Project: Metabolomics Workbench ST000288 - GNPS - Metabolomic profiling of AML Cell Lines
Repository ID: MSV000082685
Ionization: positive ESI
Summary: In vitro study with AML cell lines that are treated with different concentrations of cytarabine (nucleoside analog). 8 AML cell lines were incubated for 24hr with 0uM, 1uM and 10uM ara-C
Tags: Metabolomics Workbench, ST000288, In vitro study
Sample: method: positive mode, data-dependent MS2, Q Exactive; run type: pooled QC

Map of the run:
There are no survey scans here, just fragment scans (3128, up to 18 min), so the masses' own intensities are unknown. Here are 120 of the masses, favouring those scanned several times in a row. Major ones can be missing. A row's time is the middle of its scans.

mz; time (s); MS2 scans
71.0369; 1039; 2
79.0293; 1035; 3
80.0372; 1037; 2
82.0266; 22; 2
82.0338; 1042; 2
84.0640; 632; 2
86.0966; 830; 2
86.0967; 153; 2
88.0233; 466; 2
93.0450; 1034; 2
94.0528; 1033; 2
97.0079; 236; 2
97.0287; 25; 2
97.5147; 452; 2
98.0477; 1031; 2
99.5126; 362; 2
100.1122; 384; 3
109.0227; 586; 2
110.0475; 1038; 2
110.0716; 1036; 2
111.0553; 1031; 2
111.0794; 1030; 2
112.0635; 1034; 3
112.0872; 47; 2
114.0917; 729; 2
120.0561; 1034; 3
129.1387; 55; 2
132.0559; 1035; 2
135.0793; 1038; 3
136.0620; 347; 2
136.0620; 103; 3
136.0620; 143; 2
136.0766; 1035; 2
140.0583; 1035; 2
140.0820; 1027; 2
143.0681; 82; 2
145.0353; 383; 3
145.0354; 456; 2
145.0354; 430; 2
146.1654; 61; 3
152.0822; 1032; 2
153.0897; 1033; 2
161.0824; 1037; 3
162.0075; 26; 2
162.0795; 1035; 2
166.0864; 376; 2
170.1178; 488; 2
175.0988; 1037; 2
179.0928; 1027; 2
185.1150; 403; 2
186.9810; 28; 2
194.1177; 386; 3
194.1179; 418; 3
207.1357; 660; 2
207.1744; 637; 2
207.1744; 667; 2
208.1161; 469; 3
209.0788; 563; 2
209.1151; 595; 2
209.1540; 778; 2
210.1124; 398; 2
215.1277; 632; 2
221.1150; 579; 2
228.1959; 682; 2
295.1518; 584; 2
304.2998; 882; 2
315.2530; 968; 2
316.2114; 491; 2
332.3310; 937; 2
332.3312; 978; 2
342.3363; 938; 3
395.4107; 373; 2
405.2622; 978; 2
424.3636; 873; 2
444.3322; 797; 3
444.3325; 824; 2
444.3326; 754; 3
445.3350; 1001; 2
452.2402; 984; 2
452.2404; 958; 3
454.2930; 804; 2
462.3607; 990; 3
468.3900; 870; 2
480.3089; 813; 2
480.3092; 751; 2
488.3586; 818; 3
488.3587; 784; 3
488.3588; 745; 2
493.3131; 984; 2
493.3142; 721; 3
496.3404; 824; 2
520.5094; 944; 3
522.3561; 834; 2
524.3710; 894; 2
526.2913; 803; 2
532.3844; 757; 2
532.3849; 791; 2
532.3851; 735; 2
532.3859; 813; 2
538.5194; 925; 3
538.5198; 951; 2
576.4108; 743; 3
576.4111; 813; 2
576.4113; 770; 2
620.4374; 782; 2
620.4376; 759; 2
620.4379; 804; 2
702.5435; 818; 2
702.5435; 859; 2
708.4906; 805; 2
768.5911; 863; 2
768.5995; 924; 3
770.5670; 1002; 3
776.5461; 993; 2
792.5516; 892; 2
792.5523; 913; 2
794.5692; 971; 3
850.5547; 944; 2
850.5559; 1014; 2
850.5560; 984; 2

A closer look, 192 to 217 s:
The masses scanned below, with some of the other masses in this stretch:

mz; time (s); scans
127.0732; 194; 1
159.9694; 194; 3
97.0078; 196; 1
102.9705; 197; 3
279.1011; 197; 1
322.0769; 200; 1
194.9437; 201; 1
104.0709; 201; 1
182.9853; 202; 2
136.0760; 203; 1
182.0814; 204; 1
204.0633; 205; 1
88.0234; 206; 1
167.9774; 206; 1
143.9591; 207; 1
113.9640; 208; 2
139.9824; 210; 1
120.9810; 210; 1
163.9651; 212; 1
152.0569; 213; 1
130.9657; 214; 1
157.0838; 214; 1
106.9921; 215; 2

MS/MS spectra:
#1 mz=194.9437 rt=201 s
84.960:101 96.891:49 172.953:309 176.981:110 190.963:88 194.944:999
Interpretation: Reads as inorganic or metal-containing ion. Confidence 0.80.

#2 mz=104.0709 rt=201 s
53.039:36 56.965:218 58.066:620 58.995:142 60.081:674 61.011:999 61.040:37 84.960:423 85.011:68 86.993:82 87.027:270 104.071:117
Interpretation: Ion C4H10NO2+, likely [M+H]+ of C4H9NO2; structure open.

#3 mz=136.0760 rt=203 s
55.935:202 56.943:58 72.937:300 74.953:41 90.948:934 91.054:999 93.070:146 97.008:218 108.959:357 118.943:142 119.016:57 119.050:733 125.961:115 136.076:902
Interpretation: Composition C8H10NO+; not identified further. May be an in-source fragment.

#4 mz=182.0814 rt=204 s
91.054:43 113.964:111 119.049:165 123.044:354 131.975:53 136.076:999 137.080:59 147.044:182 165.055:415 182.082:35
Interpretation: C9H11NO3, seen as [M+H]+. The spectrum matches Tyrosine, c1cc(O)ccc1CC(N)C(=O)O (MSI level 2).
Fragment ions:
  m/z 91.054 C7H7+ (C2H5NO3 lost)
  m/z 119.049 C8H7O+ (CH5NO2 lost)
  m/z 123.044 C7H7O2+ (C2H5NO lost)
  m/z 136.076 C8H10NO+ (CH2O2 lost)
  m/z 147.044 C9H7O2+ (H2O + NH3 lost)
  m/z 165.055 C9H9O3+ (NH3 lost)
  m/z 182.082 C9H12NO3+ precursor

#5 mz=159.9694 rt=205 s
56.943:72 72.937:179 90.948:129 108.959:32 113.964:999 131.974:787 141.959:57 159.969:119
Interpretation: Reads as inorganic or metal-containing ion. Confidence 0.80.

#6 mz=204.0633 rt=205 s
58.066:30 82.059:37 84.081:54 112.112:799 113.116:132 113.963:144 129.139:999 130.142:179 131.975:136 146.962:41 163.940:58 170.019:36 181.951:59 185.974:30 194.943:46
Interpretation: Appears at about the same time as scan 4, and together they fit one molecule, C9H11NO3, as [M+H]+ there and [M+Na]+ here. The ion is then C9H11NNaO3+.

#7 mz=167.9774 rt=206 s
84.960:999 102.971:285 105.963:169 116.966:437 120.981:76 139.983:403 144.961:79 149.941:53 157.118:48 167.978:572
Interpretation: Reads as inorganic or metal-containing ion. Confidence 0.80.

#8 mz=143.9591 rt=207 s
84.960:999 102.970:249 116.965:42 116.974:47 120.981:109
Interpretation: Reads as inorganic or metal-containing ion. Confidence 0.80.

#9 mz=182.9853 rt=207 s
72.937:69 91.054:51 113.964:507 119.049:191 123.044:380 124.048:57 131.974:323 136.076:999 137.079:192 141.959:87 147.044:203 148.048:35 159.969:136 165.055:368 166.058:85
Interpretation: Probably not a sample metabolite as such: iron adduct ion, FeC5H7N2O2+. A better scan would help confirm this. Confidence 0.76.

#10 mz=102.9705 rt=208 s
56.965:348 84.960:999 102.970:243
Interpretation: Reads as inorganic or metal-containing ion. Confidence 0.80.

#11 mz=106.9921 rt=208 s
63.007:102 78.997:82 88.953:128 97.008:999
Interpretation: Probably not a sample metabolite as such: aluminium adduct ion, AlCH4O4+. Confidence 0.80.

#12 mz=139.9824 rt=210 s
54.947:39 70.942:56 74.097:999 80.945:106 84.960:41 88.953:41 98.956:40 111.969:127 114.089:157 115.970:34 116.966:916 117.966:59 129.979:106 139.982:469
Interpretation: Reads as inorganic or metal-containing ion. Confidence 0.80.

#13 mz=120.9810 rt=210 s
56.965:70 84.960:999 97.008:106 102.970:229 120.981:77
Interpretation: Reads as inorganic or metal-containing ion. Confidence 0.80.

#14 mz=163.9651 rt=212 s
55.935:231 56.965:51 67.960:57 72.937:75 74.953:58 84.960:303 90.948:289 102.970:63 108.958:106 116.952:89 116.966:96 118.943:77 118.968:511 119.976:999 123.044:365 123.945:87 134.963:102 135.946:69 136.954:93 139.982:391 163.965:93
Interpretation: Reads as inorganic or metal-containing ion. Confidence 0.80.

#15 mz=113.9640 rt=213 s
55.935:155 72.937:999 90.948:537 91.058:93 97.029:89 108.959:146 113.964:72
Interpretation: Probably not a sample metabolite as such: iron adduct ion, FeC2H4NO+. Confidence 0.97.

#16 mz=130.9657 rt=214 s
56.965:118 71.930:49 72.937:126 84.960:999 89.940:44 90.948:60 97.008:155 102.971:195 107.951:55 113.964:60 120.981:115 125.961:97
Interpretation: Reads as inorganic or metal-containing ion. Confidence 0.80.

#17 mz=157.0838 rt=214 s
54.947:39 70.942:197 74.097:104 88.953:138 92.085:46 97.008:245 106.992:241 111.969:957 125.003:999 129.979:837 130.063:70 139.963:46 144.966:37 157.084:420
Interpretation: Ion formula probably C6H14NaO3+. The call may need more than this one scan. Some main peaks are unassigned, so the spectrum may be mixed.

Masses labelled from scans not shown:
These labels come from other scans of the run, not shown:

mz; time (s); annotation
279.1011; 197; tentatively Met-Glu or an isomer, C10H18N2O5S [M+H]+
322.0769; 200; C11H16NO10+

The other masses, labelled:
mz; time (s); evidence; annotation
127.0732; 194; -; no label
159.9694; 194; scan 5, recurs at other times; probably an inorganic or metal-containing ion (perhaps background, or a peak's tail)
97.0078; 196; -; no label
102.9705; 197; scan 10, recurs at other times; probably an inorganic or metal-containing ion (perhaps background, or a peak's tail)
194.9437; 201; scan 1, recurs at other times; probably an inorganic or metal-containing ion (perhaps background, or a peak's tail)
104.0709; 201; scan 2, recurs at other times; probably C4H9NO2 [M+H]+ (perhaps background, or a peak's tail)
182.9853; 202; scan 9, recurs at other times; probably an iron adduct ion (perhaps background, or a peak's tail)
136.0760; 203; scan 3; probably C8H10NO+
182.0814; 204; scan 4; putatively Tyrosine, C9H11NO3 [M+H]+
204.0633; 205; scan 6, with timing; probably [M+Na]+ of the molecule that gives 182.0814 (putatively Tyrosine)
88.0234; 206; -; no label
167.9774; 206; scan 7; probably an inorganic or metal-containing ion
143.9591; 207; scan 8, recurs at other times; probably an inorganic or metal-containing ion (perhaps background, or a peak's tail)
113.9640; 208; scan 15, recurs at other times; probably an iron adduct ion (perhaps background, or a peak's tail)
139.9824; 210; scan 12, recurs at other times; probably an inorganic or metal-containing ion (perhaps background, or a peak's tail)
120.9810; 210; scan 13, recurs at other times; probably an inorganic or metal-containing ion (perhaps background, or a peak's tail)
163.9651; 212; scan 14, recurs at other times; probably an inorganic or metal-containing ion (perhaps background, or a peak's tail)
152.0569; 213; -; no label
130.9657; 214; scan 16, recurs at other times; probably an inorganic or metal-containing ion (perhaps background, or a peak's tail)
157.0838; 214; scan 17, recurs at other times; tentatively C6H14NaO3+ (the spectrum may be mixed) (perhaps background, or a peak's tail)
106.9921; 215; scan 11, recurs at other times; probably an aluminium adduct ion (perhaps background, or a peak's tail)

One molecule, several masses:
- At 204 s, 2 masses probably come from one molecule, putatively Tyrosine (C9H11NO3): 182.0814 [M+H]+ and 204.0633 [M+Na]+.